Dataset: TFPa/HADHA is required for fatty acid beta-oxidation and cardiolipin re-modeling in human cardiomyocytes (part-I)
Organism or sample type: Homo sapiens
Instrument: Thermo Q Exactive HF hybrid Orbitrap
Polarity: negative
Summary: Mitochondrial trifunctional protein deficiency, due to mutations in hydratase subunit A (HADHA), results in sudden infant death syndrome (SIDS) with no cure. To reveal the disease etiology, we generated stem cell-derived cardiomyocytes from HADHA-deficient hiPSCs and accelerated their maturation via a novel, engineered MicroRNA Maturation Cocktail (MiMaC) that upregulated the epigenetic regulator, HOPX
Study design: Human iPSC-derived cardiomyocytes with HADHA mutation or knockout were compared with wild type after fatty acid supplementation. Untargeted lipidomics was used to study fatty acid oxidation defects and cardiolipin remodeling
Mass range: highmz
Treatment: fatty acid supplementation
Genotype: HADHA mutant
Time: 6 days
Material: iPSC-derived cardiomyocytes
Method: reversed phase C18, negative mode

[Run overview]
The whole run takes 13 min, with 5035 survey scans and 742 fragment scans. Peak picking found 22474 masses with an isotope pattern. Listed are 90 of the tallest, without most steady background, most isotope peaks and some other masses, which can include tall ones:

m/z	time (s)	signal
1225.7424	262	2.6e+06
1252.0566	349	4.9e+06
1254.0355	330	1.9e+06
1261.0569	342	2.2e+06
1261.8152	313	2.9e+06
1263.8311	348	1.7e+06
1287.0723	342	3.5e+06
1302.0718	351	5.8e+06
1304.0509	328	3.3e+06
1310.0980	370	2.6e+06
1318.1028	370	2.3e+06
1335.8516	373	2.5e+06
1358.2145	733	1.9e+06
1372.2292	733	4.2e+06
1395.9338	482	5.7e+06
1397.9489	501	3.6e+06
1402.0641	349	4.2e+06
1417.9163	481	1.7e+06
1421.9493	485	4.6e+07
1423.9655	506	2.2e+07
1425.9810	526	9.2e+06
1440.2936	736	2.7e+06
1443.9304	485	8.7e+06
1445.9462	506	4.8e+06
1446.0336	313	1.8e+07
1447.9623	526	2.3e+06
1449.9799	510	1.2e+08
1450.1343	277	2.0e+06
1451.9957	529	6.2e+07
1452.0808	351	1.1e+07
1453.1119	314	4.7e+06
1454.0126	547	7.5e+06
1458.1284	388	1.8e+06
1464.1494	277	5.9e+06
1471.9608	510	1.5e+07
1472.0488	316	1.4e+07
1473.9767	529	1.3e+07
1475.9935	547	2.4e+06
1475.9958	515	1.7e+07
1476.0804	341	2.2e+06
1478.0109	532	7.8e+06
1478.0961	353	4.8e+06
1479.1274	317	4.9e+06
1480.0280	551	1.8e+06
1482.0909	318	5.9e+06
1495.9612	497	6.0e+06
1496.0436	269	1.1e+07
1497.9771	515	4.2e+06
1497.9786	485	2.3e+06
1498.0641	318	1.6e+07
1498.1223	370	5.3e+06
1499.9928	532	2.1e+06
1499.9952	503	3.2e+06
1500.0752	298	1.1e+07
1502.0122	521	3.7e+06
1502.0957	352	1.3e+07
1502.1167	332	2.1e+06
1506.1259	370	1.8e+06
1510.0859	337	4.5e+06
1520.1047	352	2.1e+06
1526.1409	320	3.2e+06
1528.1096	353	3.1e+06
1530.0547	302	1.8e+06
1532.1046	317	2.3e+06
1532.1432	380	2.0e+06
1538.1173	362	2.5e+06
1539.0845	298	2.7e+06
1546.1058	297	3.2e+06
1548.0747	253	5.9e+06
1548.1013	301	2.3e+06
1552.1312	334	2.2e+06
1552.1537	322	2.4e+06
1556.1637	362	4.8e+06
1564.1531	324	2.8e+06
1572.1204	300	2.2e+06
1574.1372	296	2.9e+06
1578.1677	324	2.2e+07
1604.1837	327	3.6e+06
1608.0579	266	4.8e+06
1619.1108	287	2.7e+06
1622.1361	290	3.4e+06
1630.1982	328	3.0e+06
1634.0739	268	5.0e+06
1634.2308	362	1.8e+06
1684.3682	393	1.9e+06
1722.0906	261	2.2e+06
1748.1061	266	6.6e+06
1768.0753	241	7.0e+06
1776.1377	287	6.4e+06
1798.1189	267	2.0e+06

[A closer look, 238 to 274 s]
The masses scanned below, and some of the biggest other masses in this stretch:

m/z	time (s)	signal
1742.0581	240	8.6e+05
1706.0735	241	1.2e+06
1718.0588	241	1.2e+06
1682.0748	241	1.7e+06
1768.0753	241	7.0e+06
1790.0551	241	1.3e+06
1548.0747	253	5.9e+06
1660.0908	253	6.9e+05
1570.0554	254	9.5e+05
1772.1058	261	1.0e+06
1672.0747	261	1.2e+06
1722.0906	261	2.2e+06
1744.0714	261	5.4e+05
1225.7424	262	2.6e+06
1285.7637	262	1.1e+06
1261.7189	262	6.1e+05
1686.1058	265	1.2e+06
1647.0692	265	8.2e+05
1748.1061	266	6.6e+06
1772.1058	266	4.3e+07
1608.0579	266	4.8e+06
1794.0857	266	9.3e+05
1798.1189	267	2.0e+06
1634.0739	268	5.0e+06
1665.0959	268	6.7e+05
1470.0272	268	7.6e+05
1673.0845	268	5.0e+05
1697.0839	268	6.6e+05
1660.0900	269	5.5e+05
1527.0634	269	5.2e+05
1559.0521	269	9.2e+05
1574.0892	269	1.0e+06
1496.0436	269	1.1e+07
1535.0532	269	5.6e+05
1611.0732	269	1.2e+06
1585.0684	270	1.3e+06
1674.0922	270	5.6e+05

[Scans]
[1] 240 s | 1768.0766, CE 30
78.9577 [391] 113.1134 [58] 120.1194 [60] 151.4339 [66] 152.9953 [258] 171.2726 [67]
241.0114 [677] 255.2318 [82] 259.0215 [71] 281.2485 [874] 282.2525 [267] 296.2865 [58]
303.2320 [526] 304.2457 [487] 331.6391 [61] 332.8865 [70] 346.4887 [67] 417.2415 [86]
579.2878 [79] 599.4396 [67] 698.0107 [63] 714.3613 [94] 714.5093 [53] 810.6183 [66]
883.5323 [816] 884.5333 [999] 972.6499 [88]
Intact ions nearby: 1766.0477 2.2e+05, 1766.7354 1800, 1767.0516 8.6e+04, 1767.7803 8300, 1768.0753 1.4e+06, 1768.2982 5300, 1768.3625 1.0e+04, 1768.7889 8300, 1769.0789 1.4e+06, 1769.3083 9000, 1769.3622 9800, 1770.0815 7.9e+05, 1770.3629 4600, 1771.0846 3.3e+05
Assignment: Composition C94H161O26P2-; not identified further. Likely class: Glycerophospholipids. This ion alone may not settle the call.
Assigned peaks:
- 303.2320 C20H31O2-
- 281.2485 C18H33O2-
- 259.0215 C6H12O9P-
- 255.2318 C16H31O2-
- 241.0114 C6H10O8P-
- 152.9953 C3H6O5P-

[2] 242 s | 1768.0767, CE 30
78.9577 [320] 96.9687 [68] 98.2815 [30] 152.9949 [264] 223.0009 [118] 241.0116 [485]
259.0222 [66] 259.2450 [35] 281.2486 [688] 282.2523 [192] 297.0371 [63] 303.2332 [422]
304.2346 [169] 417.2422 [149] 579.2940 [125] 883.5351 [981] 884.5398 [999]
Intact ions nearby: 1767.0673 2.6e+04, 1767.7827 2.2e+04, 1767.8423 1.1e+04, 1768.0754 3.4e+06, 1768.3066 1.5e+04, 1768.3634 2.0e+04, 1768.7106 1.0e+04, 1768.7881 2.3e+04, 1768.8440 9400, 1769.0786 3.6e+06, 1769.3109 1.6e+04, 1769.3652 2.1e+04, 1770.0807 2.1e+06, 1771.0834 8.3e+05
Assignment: Best ion formula, uncertain: C94H161O26P2-. This ion alone may not settle the call.

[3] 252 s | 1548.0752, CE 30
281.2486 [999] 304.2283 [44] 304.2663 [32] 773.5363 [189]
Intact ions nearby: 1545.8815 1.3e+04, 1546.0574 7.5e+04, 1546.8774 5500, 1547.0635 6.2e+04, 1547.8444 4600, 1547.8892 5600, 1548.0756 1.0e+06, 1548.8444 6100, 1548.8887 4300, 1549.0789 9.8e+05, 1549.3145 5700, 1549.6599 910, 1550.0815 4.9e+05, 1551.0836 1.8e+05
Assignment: Best ion formula, uncertain: C84H157O20P2-.
Assigned peaks:
- 281.2486 C18H33O2-

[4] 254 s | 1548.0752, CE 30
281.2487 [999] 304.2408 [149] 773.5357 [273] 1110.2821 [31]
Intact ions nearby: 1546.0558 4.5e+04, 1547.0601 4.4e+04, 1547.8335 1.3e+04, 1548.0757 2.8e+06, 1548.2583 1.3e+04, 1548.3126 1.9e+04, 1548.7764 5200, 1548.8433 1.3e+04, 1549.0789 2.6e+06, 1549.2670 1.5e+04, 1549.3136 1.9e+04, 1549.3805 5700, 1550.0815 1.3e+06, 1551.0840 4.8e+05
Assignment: Best ion formula, uncertain: C84H157O20P2-. Likely class: Glycerophospholipids. This ion alone may not settle the call.
Assigned peaks:
- 304.2408 C20H32O2-•
- 281.2487 C18H33O2-

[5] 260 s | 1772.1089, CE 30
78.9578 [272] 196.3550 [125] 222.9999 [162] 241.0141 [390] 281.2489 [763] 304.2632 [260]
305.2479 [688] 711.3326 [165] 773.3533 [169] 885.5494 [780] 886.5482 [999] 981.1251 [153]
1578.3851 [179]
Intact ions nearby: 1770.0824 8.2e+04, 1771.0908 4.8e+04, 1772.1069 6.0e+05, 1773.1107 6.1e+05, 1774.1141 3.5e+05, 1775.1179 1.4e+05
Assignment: Composition C94H165O26P2-; not identified further. This ion alone may not settle the call. Some main peaks are unassigned, so the spectrum may be mixed.

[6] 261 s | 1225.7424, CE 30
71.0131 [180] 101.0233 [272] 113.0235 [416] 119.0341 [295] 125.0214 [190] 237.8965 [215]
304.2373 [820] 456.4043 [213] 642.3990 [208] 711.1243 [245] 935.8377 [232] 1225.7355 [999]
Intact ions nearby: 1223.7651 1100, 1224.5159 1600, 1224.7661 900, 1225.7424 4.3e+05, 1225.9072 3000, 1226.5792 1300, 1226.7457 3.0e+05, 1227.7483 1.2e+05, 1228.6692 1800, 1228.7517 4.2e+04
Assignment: Likely formula C60H110N2O23 ([M-H]-, ion C60H109N2O23-).
Assigned peaks:
- 1225.7355 C60H109N2O23- (precursor)
- 456.4043 C27H54NO4-
- 119.0341 C4H7O4-
- 113.0235 C5H5O3-
- 71.0131 C3H3O2-
Structure candidates, most likely first:
- Gb4Cer d18:1/16:0, CCCCCCCCCCCCCC=CC(O)C(COC1OC(CO)C(OC2OC(CO)C(OC3OC(CO)C(O)C(OC4OC(CO)C(O)C(O)C4NC(C)=O)C3O)C(O)C2O)C(O)C1O)NC(=O)CCCCCCCCCCCCCCC as [M-H]- 16%
- GM3 d18:1/18:0, CCCCCCCCCCCCCC=CC(O)C(COC1OC(CO)C(OC2OC(CO)C(O)C(OC3(C(=O)O)CC(O)C(NC(C)=O)C(C(O)C(O)CO)O3)C2O)C(O)C1O)NC(=O)CCCCCCCCCCCCCCCCC as [M+HCOO]- 13%
- GA1 d18:1/16:0, CCCCCCCCCCCCCC=CC(O)C(COC1OC(CO)C(OC2OC(CO)C(OC3OC(CO)C(O)C(OC4OC(CO)C(O)C(O)C4O)C3NC(C)=O)C(O)C2O)C(O)C1O)NC(=O)CCCCCCCCCCCCCCC as [M-H]- 7%
- iGb4Cer d18:1/16:0, CCCCCCCCCCCCCC=CC(O)C(COC1OC(CO)C(OC2OC(CO)C(O)C(OC3OC(CO)C(O)C(OC4OC(CO)C(O)C(O)C4NC(C)=O)C3O)C2O)C(O)C1O)NC(=O)CCCCCCCCCCCCCCC as [M-H]- 5%
- Gb4Cer d18:0/16:1, CCCCCCCCCC=CCCCCC(=O)NC(COC1OC(CO)C(OC2OC(CO)C(OC3OC(CO)C(O)C(OC4OC(CO)C(O)C(O)C4NC(C)=O)C3O)C(O)C2O)C(O)C1O)C(O)CCCCCCCCCCCCCCC as [M-H]- 4%
- other 55%

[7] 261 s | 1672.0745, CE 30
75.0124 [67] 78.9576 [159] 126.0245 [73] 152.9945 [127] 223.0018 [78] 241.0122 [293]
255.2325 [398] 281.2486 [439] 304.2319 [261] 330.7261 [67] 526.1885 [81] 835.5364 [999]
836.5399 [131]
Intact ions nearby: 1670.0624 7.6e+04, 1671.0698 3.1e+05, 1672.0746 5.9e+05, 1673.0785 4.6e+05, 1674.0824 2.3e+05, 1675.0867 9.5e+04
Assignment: Best ion formula, uncertain: C86H161O26P2-. This ion alone may not settle the call.

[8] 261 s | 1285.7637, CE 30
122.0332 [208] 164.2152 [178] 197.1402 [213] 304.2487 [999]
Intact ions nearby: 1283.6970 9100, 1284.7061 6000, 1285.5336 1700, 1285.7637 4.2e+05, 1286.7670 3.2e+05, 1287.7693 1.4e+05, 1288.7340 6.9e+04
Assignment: Appears at about the same time as scan 6, and together they fit one molecule, C60H110N2O23, as [M-H]- there and [M+CH3COO]- here. That would make the ion C62H113N2O25-.
Assigned peaks:
- 304.2487 C16H34NO4-

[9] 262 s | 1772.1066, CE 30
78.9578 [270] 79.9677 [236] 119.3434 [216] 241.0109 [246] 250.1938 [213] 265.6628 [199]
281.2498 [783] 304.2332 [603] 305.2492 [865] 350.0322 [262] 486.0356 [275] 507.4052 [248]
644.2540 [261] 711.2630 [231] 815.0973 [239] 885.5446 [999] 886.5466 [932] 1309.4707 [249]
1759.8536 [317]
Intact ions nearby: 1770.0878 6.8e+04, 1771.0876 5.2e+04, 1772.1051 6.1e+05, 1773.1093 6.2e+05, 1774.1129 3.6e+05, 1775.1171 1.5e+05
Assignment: Best ion formula, uncertain: C94H165O26P2-. This ion alone may not settle the call.

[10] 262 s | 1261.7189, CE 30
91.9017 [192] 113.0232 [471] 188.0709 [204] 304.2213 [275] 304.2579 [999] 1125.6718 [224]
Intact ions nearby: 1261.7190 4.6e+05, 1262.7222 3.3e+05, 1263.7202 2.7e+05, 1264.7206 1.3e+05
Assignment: Appears at about the same time as scan 6, and the two masses fit one molecule, C60H110N2O23, as [M-H]- there and [M+Cl]- here. The ion is then C60H110ClN2O23-.

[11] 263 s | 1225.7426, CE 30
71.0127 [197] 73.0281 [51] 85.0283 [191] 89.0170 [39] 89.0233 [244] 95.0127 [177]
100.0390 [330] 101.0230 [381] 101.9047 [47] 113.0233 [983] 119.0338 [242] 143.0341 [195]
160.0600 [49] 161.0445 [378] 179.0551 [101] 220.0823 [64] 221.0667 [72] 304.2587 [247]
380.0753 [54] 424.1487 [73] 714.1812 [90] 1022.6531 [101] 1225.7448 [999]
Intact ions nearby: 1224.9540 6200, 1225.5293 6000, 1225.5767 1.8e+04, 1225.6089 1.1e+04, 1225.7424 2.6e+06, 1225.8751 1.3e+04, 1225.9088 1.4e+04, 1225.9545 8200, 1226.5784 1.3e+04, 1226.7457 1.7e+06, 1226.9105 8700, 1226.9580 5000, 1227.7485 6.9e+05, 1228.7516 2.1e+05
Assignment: Composition C60H109N2O23-; not identified further.

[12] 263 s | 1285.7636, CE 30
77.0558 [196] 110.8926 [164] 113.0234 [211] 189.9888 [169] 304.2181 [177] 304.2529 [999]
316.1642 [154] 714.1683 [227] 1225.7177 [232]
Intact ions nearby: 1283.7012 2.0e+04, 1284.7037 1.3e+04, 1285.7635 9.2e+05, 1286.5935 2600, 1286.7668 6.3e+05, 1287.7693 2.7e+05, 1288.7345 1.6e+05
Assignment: Appears at about the same time as scan 6, and the two masses fit one molecule, C60H110N2O23, as [M-H]- there and [M+CH3COO]- here. The ion is then C62H113N2O25-.
Assigned peaks:
- 1225.7177 C60H107NO24-•
- 316.1642 C14H24N2O6-•
- 304.2529 C19H32N2O-•
- 304.2181 C23H28-•
- 113.0234 C5H5O3-

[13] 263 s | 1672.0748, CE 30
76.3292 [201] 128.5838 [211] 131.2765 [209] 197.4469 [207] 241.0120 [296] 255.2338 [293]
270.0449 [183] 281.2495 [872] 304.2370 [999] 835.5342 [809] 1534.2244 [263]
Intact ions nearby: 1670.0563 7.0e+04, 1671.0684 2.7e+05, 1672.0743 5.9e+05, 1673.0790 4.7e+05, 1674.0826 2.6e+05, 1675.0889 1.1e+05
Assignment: Composition C86H161O26P2-; not identified further. This ion alone may not settle the call. Some main peaks are unassigned, so the spectrum may be mixed.

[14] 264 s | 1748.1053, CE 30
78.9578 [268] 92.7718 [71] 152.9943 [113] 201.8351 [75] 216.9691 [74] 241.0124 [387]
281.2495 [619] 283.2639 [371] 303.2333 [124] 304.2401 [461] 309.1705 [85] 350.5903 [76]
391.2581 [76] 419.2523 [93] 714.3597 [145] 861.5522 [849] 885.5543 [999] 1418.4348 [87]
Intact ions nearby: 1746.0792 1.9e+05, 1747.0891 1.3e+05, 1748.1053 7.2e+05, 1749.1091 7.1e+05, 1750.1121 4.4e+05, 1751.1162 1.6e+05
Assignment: Best ion formula, uncertain: C92H165O26P2-. This ion alone may not settle the call.

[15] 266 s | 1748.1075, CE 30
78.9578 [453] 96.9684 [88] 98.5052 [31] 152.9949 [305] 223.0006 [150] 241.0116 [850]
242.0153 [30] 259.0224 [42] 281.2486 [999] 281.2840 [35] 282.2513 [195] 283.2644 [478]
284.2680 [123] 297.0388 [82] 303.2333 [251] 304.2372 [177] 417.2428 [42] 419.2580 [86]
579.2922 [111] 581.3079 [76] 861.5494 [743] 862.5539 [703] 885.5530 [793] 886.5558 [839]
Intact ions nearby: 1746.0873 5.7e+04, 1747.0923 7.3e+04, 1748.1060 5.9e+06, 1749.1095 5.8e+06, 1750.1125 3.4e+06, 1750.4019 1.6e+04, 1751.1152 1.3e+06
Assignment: Best ion formula, uncertain: C92H165O26P2-. This ion alone may not settle the call. Some main peaks are unassigned, so the spectrum may be mixed.

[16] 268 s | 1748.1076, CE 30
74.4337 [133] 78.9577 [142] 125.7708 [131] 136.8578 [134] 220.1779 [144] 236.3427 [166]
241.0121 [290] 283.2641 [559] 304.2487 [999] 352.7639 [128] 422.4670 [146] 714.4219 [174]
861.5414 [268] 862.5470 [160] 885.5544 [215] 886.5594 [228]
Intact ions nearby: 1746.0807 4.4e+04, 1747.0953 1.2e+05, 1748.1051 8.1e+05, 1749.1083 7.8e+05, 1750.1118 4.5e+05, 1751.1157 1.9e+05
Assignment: Best ion formula, uncertain: C92H165O26P2-. This ion alone may not settle the call. Some main peaks are unassigned, so the spectrum may be mixed.

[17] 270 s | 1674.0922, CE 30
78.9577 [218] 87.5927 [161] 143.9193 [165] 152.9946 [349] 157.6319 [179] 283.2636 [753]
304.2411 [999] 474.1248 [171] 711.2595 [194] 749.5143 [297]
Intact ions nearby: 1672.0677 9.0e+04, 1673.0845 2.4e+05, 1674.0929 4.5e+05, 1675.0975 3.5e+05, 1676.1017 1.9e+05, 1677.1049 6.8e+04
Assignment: Probably PS 40:5, C46H80NO10P, as [2M-H]-. This ion alone may not settle the call.
Assigned peaks:
- 283.2636 C18H35O2-

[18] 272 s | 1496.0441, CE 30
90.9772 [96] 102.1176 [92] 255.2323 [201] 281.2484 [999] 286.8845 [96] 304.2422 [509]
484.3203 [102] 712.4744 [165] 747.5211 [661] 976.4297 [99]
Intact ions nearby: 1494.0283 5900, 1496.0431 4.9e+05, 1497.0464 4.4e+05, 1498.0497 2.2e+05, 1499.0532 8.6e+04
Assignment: Best ion formula, uncertain: C80H153O20P2-.
Assigned peaks:
- 484.3203 C30H44O5-•
- 304.2422 C20H32O2-•
- 281.2484 C18H33O2-
- 255.2323 C16H31O2-

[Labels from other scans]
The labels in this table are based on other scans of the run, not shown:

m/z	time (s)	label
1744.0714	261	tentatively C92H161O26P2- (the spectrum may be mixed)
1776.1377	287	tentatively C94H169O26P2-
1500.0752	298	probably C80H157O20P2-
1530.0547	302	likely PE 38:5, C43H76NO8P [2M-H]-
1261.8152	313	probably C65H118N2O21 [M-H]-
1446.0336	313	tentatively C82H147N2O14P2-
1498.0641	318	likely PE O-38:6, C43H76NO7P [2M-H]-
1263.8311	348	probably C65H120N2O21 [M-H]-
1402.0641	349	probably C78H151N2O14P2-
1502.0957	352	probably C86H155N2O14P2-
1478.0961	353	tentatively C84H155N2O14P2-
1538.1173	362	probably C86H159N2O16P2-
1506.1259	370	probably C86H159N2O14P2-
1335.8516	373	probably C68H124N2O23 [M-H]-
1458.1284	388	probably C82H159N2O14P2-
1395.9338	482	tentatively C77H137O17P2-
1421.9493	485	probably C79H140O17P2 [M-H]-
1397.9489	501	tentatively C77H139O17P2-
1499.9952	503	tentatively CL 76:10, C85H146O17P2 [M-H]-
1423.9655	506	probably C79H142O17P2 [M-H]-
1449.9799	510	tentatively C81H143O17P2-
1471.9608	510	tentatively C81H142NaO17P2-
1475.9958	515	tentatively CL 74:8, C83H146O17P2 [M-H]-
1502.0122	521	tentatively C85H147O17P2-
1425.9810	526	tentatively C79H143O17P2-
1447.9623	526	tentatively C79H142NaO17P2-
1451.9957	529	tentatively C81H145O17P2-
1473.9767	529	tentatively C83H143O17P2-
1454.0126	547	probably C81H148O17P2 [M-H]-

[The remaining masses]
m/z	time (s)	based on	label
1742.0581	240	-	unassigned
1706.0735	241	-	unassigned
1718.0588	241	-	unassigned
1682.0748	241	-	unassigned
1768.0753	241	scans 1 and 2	probably C94H161O26P2-
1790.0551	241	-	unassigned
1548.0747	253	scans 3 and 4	tentatively C84H157O20P2-
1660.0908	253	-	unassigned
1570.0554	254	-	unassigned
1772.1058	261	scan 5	probably C94H165O26P2- (the spectrum may be mixed)
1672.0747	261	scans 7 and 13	tentatively C86H161O26P2-
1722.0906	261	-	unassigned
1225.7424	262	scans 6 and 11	probably C60H110N2O23 [M-H]-
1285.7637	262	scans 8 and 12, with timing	probably [M+CH3COO]- of the molecule that gives 1225.7424 (C60H110N2O23)
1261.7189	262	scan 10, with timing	probably [M+Cl]- of the molecule that gives 1225.7424 (C60H110N2O23)
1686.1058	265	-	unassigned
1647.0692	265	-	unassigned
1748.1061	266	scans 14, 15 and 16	tentatively C92H165O26P2-
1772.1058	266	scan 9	tentatively C94H165O26P2-
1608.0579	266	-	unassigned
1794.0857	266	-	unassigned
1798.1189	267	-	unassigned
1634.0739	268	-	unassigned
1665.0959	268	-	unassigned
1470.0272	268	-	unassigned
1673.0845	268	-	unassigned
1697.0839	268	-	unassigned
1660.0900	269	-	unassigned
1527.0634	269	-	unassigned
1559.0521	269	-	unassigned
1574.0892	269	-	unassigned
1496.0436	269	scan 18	tentatively C80H153O20P2-
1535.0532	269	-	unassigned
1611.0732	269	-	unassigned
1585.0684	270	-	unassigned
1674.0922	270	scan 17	likely PS 40:5, C46H80NO10P [2M-H]-
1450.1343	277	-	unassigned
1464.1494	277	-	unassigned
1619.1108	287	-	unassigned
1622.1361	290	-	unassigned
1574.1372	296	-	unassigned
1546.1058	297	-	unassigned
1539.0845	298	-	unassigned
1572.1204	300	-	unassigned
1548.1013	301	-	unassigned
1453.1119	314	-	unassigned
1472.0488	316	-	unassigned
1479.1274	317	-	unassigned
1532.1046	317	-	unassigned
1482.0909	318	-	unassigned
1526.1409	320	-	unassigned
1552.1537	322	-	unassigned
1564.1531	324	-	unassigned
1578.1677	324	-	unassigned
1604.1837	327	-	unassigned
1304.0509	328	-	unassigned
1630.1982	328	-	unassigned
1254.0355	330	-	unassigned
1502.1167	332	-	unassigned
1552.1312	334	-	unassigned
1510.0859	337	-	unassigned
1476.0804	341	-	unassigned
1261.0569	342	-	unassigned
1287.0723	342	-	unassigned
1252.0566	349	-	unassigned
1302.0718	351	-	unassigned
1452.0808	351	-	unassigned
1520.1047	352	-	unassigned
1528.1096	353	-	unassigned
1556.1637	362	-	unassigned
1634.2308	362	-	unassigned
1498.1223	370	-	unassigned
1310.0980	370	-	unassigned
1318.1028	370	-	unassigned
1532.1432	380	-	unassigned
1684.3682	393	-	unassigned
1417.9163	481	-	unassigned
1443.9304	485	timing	probably [M+Na-2H]- of the molecule that gives 1421.9493 (C79H140O17P2)
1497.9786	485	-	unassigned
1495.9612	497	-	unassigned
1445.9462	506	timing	probably [M+Na-2H]- of the molecule that gives 1423.9655 (C79H142O17P2)
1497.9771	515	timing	probably [M+Na-2H]- of the molecule that gives 1475.9958 (tentatively CL 74:8)
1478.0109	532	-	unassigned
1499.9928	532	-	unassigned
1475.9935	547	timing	probably [M+Na-2H]- of the molecule that gives 1454.0126 (C81H148O17P2)
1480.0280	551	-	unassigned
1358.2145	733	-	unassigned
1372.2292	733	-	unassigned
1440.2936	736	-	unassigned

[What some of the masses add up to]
- At 262 s, 3 masses probably come from one molecule, C60H110N2O23: 1225.7424 [M-H]-, 1285.7637 [M+CH3COO]- and 1261.7189 [M+Cl]-.
- At 485 s, 2 masses probably come from one molecule, C79H140O17P2: 1421.9493 [M-H]- and 1443.9304 [M+Na-2H]-.
- At 506 s, 2 masses probably come from one molecule, C79H142O17P2: 1423.9655 [M-H]- and 1445.9462 [M+Na-2H]-.
- At 515 s, 2 masses probably come from one molecule, tentatively CL 74:8 (C83H146O17P2): 1475.9958 [M-H]- and 1497.9771 [M+Na-2H]-.
- At 547 s, 2 masses probably come from one molecule, C81H148O17P2: 1454.0126 [M-H]- and 1475.9935 [M+Na-2H]-.